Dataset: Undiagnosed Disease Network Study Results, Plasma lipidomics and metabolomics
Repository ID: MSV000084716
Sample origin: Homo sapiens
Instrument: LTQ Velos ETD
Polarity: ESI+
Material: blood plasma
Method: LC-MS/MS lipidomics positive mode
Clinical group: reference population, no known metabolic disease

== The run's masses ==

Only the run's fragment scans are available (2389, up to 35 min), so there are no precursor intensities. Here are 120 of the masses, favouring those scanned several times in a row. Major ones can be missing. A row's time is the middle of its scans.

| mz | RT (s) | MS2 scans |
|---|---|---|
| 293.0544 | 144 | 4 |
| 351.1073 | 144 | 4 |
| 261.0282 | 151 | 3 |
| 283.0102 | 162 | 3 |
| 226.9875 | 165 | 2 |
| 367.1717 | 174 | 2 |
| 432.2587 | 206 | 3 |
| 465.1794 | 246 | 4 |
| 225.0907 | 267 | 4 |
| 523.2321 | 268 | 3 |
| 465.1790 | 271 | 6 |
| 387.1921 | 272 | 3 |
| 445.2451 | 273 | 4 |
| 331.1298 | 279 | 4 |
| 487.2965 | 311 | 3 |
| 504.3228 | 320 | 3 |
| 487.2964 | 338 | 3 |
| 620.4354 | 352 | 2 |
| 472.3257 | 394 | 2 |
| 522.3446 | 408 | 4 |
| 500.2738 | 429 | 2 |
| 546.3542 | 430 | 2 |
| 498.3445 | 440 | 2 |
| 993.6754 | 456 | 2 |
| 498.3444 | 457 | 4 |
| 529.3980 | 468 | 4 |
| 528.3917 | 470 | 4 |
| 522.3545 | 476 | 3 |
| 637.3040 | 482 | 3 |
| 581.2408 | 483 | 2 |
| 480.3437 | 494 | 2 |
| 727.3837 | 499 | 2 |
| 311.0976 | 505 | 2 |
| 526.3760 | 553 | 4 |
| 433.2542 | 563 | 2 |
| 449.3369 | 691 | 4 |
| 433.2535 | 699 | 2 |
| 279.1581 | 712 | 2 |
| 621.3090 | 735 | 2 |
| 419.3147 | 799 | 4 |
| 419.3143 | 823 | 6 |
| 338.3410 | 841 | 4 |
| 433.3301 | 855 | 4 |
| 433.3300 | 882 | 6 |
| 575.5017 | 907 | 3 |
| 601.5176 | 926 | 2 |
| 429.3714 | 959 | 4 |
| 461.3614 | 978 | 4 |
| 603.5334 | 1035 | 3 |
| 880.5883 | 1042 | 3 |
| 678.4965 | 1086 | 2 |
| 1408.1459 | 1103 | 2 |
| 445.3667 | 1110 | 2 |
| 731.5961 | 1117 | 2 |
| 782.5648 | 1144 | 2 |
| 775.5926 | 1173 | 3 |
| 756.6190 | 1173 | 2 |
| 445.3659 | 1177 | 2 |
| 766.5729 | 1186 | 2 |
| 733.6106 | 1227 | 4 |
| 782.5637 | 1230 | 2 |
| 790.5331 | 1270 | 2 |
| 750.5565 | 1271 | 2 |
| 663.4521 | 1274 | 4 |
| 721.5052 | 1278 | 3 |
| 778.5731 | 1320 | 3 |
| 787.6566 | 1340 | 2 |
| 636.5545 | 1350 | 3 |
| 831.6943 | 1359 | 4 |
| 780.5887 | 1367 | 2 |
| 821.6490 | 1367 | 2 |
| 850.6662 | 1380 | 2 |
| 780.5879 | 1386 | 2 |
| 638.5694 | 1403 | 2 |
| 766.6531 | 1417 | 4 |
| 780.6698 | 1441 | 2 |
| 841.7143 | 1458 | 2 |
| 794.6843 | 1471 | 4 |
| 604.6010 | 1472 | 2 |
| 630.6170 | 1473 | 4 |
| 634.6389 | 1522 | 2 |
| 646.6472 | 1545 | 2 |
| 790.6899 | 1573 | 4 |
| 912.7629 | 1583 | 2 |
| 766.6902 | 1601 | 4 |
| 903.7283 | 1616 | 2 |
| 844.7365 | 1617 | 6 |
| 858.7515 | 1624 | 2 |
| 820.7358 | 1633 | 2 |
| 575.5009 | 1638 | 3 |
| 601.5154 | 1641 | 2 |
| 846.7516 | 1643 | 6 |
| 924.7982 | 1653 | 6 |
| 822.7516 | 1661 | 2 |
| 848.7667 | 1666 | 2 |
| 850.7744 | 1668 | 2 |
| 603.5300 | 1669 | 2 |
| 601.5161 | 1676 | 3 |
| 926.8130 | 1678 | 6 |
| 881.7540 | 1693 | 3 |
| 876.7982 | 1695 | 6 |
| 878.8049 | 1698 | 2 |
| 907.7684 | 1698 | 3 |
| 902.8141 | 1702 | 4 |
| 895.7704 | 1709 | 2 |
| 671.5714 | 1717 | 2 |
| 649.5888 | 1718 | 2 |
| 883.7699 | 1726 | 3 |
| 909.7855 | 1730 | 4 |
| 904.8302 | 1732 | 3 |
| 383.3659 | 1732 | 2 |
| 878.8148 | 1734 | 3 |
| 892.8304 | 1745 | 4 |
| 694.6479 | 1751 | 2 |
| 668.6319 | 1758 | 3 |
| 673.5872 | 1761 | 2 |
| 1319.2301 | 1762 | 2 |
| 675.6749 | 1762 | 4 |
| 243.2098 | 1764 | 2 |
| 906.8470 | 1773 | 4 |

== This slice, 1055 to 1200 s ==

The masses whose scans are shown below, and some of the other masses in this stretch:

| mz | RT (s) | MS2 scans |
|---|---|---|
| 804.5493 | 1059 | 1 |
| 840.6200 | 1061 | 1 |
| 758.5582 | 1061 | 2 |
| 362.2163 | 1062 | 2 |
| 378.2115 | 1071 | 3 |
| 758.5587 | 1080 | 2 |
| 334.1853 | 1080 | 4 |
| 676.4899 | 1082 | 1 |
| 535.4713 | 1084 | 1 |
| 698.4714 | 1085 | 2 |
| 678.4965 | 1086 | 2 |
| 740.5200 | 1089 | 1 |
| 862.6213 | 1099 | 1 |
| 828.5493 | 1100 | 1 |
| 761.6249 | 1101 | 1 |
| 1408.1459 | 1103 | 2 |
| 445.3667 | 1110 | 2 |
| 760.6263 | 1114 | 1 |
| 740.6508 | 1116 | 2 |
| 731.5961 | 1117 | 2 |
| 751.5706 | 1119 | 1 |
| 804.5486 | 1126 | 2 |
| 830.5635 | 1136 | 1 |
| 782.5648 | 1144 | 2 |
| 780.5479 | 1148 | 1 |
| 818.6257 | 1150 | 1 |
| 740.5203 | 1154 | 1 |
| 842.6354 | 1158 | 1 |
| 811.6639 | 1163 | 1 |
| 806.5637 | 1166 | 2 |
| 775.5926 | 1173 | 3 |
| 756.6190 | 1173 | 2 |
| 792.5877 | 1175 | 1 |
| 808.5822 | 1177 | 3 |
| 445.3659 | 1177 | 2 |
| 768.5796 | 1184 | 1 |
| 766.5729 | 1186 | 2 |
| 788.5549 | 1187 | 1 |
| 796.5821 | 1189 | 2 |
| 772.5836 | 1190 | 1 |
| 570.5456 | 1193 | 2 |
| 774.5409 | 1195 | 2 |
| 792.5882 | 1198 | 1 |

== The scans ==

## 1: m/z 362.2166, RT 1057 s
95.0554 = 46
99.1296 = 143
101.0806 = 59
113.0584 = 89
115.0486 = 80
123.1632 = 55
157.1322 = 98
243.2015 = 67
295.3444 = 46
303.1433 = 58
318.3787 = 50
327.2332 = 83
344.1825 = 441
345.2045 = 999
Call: The ion is C17H32NO7+. This scan alone may not settle the call.

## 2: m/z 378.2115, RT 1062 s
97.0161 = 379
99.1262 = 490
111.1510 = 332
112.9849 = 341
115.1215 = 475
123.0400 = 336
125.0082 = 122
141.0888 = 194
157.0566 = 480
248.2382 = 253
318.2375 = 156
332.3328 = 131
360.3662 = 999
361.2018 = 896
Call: Tentative composition C17H32NO8+. This scan alone may not settle the call.

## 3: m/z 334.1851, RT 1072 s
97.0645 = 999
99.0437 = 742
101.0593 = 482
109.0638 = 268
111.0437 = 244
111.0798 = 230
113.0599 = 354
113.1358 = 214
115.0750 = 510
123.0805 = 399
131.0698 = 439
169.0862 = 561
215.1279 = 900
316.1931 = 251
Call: Tentative composition C15H28NO7+. This spectrum alone may not be enough to confirm it. Estimated probability 0.80.
Assigned peaks:
97.0645 C6H9O+
99.0437 C5H7O2+
101.0593 C5H9O2+
109.0638 C7H9O+
111.0437 C6H7O2+
111.0798 C7H11O+
113.0599 C6H9O2+
115.0750 C6H11O2+
123.0805 C8H11O+
131.0698 C6H11O3+
169.0862 C9H13O3+ (C6H15NO4 lost)
215.1279 C11H19O4+ (C4H9NO3 lost)

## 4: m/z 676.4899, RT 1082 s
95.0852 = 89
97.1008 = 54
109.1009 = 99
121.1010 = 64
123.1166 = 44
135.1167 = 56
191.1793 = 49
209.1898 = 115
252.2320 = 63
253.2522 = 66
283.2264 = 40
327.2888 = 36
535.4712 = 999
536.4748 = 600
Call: phosphatidylethanolamine; PE 31:1; C36H70NO8P; [M+H]+. Only the total of carbons and double bonds is known.
Assigned peaks:
95.0852 C7H11+
97.1008 C7H13+
109.1009 C8H13+
121.1010 C9H13+
123.1166 C9H15+
135.1167 C10H15+
191.1793 C14H23+
209.1898 C14H25O+
252.2320 C16H30NO+
253.2522 C17H33O+
283.2264 C17H31O3+
535.4712 C34H63O4+ (C2H8NO4P lost)

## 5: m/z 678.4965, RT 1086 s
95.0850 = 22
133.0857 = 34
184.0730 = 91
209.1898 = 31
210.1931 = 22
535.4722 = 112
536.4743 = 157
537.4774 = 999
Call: Tentative composition C36H71NO8P+. The selected precursor is its M+2 isotope peak. Estimated probability 0.73.

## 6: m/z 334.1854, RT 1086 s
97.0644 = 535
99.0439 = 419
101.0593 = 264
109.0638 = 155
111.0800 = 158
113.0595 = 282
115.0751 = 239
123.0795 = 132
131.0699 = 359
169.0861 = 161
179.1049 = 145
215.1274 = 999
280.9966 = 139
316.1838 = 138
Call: Tentative composition C15H28NO7+. This spectrum alone may not be enough to confirm it. Estimated probability 0.79.
Assigned peaks:
97.0644 C6H9O+
99.0439 C5H7O2+
101.0593 C5H9O2+
109.0638 C7H9O+
111.0800 C7H11O+
113.0595 C6H9O2+
115.0751 C6H11O2+
123.0795 C8H11O+
131.0699 C6H11O3+
169.0861 C9H13O3+ (C6H15NO4 lost)
215.1274 C11H19O4+ (C4H9NO3 lost)

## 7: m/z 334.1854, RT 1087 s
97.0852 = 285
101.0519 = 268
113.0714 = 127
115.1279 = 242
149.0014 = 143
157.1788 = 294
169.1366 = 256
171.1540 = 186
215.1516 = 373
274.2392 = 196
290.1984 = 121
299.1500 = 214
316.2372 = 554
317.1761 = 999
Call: Small ions: 113.0714 C5H9N2O+.

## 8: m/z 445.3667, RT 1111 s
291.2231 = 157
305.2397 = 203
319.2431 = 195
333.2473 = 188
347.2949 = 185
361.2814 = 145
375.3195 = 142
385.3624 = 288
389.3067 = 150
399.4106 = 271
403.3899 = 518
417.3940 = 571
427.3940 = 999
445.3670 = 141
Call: The ion is C29H49O3+. This scan alone may not settle the call. Much of the strong signal is not assigned to this ion.

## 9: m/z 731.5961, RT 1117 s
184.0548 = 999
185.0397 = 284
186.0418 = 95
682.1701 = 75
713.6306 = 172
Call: Tentative composition C41H82N2O6P+. The selected precursor is its M+2 isotope peak.

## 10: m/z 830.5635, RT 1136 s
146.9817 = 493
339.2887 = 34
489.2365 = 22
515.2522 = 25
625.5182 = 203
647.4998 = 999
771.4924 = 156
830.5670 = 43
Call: C46H82NNaO8P+; most likely C46H82NO8P as [M+Na]+. No structure assigned. Estimated probability 0.78. Class: Glycerophospholipids.
Assigned peaks:
146.9817 C2H5NaO4P+
771.4924 C43H73NaO8P+ (C3H9N lost)
830.5670 C46H82NNaO8P+ (precursor)

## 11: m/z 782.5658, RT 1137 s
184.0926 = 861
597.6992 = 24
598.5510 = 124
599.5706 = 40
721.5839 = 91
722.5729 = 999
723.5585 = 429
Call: Tentative composition C44H81NO8P+. This scan alone may not settle the call.

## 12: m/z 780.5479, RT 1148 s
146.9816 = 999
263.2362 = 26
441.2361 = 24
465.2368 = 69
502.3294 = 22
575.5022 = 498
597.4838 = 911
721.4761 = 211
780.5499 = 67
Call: C42H80NNaO8P+; most likely C42H80NO8P as [M+Na]+. No structure assigned. Estimated probability 0.83.
Assigned peaks:
146.9816 C2H5NaO4P+
465.2368 C23H39NaO6P+
721.4761 C39H71NaO8P+ (C3H9N lost)
780.5499 C42H80NNaO8P+ (precursor)

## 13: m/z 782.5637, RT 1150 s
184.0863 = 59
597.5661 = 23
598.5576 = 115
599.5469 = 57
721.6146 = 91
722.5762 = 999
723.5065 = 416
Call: Tentative composition C44H81NO8P+. This scan alone may not settle the call.

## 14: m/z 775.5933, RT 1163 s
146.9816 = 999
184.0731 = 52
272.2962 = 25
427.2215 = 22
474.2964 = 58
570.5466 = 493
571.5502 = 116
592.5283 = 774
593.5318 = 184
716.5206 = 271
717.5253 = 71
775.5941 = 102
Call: Tentative composition C42H84N2O8P+. This scan alone may not settle the call. Estimated probability 0.80.
Assigned peaks:
184.0731 C5H15NO4P+
474.2964 C24H45NO6P+
570.5466 C35H72NO4+
592.5283 C37H70NO4+ (C5H14NO4P lost)
716.5206 C39H75NO8P+ (C3H9N lost)
775.5941 C42H84N2O8P+ (precursor)

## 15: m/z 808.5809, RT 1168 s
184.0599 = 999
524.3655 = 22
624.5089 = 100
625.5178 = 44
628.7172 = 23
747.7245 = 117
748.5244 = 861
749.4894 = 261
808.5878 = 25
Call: Tentative composition C46H83NO8P+. This scan alone may not settle the call. Estimated probability 0.65.
Assigned peaks:
184.0599 C8H10NO4+
624.5089 C37H71NO4P+ (C9H12O4 lost)
748.5244 C43H75NO7P+ (C3H8O lost)
808.5878 C46H83NO8P+ (precursor)

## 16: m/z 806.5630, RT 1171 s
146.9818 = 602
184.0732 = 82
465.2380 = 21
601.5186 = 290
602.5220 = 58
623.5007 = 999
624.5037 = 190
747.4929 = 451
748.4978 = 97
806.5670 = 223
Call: Tentative composition C44H82NNaO8P+. Estimated probability 0.74. Class: Glycerophospholipids.
Assigned peaks:
146.9818 C2H5NaO4P+
601.5186 C39H69O4+
747.4929 C41H73NaO8P+ (C3H9N lost)
806.5670 C44H82NNaO8P+ (precursor)

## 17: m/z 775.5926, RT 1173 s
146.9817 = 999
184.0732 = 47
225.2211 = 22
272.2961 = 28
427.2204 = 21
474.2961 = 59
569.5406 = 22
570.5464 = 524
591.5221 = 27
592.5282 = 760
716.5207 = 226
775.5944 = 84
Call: Tentative composition C42H84N2O8P+. This scan alone may not settle the call. Estimated probability 0.78.
Assigned peaks:
184.0732 C5H15NO4P+
474.2961 C24H45NO6P+
570.5464 C35H72NO4+
592.5282 C37H70NO4+ (C5H14NO4P lost)
716.5207 C39H75NO8P+ (C3H9N lost)
775.5944 C42H84N2O8P+ (precursor)

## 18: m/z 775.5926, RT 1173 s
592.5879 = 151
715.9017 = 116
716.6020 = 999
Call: Tentative composition C42H84N2O8P+. This scan alone may not settle the call.

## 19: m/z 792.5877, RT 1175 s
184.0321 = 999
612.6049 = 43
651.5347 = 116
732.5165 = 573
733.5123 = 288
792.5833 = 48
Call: Tentative composition C46H83NO7P+.

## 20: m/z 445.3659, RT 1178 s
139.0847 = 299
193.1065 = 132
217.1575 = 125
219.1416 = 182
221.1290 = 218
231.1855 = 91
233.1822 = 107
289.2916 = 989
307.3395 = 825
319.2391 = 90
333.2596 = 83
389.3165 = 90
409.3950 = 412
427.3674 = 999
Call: Tentative composition C29H49O3+. This scan alone may not settle the call. Much of the strong signal is not assigned to this ion.

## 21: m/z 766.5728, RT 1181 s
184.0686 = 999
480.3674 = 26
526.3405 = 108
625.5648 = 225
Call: The ion is C44H81NO7P+. Much of the strong signal is not assigned to this ion.

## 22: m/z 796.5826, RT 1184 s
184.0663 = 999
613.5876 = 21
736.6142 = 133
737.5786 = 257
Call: Tentative composition C45H83NO8P+. This scan alone may not settle the call.

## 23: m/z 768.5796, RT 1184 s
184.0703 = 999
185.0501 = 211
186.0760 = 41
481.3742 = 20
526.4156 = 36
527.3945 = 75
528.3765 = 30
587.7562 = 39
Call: Tentative composition C44H81NO7P+. The selected precursor is its M+2 isotope peak.

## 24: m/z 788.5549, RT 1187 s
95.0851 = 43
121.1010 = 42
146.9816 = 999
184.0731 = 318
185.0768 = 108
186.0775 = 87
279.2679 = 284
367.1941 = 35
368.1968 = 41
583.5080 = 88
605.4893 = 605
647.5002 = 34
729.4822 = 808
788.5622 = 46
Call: [M+Na]+ of PC O-36:5, C44H80NO7P. Estimated probability 0.91.
Assigned peaks:
95.0851 C7H11+
121.1010 C9H13+
146.9816 C2H5NaO4P+
279.2679 C19H35O+
583.5080 C39H67O3+
729.4822 C41H71NaO7P+ (C3H9N lost)
788.5622 C44H80NNaO7P+ (precursor)

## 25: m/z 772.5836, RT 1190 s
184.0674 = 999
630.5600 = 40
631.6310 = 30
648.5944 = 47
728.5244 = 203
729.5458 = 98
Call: The ion is C43H83NO8P+. Much of the strong signal is not assigned to this ion.

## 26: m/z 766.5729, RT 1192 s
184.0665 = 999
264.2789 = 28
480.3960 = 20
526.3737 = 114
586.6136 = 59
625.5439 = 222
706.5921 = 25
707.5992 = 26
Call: Comes out with scan 24, and together they fit one molecule, C44H80NO7P, as [M+Na]+ there and [M+H]+ here. That would make the ion C44H81NO7P+.

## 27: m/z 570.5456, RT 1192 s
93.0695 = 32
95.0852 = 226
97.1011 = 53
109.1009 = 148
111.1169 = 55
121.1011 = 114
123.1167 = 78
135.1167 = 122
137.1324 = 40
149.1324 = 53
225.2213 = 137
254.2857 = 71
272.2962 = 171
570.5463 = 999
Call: Small ions: 149.1324 C11H17+, 137.1324 C10H17+, 135.1167 C10H15+, 123.1167 C9H15+, 121.1011 C9H13+, 111.1169 C8H15+, 109.1009 C8H13+, 97.1011 C7H13+, 95.0852 C7H11+, 93.0695 C7H9+.

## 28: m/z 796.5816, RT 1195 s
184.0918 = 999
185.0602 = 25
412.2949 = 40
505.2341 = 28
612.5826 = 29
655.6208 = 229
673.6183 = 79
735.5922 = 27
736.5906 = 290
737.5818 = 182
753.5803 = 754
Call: Tentative composition C45H83NO8P+. This scan alone may not settle the call.

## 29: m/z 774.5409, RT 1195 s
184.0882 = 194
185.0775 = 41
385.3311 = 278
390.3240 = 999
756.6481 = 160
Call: Tentatively the lipid PE 40:6 (C45H78NO8P, [M+H-H2O]+). Estimated probability 0.50.
Assigned peaks:
385.3311 C23H45O4+

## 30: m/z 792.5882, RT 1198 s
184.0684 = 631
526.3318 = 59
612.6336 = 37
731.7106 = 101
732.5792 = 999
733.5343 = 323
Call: Tentative composition C46H83NO7P+. This scan alone may not settle the call.

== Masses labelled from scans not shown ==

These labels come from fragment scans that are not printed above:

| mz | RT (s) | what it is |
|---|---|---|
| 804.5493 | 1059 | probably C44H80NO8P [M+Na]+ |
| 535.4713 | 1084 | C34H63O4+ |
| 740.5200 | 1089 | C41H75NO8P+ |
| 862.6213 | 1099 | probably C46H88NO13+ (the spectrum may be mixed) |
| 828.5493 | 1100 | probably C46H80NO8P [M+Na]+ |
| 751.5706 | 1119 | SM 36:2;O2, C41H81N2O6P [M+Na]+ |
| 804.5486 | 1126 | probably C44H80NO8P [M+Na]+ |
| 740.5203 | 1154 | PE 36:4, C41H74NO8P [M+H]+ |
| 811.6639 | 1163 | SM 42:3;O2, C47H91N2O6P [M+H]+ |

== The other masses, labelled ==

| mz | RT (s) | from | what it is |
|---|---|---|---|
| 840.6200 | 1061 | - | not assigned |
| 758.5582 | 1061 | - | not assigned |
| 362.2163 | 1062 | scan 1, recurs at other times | probably C17H32NO7+ (perhaps background, or a peak's tail) |
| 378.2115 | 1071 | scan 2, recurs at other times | tentatively C17H32NO8+ (perhaps background, or a peak's tail) |
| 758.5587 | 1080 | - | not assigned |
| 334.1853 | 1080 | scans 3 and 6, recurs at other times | tentatively C15H28NO7+ (perhaps background, or a peak's tail) |
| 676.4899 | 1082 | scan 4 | PE 31:1, C36H70NO8P [M+H]+ |
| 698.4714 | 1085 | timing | probably [M+Na]+ of the molecule that gives 676.4899 (PE 31:1) |
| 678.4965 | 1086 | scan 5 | perhaps an isotope peak of C36H71NO8P+ |
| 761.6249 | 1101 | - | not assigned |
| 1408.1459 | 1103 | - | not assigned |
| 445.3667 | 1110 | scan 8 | probably C29H49O3+ (the spectrum may be mixed) |
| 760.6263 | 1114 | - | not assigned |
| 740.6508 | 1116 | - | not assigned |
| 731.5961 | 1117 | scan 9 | perhaps an isotope peak of C41H82N2O6P+ |
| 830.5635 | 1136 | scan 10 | probably C46H82NO8P [M+Na]+ |
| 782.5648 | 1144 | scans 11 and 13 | tentatively C44H81NO8P+ |
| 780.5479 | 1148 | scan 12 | probably C42H80NO8P [M+Na]+ |
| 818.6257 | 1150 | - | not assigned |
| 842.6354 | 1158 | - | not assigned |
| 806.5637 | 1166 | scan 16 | tentatively C44H82NNaO8P+ |
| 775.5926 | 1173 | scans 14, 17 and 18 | tentatively C42H84N2O8P+ |
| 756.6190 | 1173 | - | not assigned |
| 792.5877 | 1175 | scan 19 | tentatively C46H83NO7P+ |
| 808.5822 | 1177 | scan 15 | tentatively C46H83NO8P+ |
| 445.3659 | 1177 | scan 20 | tentatively C29H49O3+ (the spectrum may be mixed) |
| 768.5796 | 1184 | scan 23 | perhaps an isotope peak of C44H81NO7P+ |
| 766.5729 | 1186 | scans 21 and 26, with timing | probably [M+H]+ of the molecule that gives 788.5549 (PC O-36:5) |
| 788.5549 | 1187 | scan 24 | PC O-36:5, C44H80NO7P [M+Na]+ |
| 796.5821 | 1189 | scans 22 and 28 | tentatively C45H83NO8P+ |
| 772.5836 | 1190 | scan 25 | probably C43H83NO8P+ (the spectrum may be mixed) |
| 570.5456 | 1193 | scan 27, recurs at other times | not assigned (perhaps background, or a peak's tail) |
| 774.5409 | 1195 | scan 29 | tentatively PE 40:6, C45H78NO8P [M+H-H2O]+ |
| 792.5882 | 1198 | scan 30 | tentatively C46H83NO7P+ |

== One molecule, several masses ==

- At 1082 s, 2 masses probably come from one molecule, PE 31:1 (C36H70NO8P): 676.4899 [M+H]+ and 698.4714 [M+Na]+.
- At 1187 s, 2 masses probably come from one molecule, PC O-36:5 (C44H80NO7P): 788.5549 [M+Na]+ and 766.5729 [M+H]+.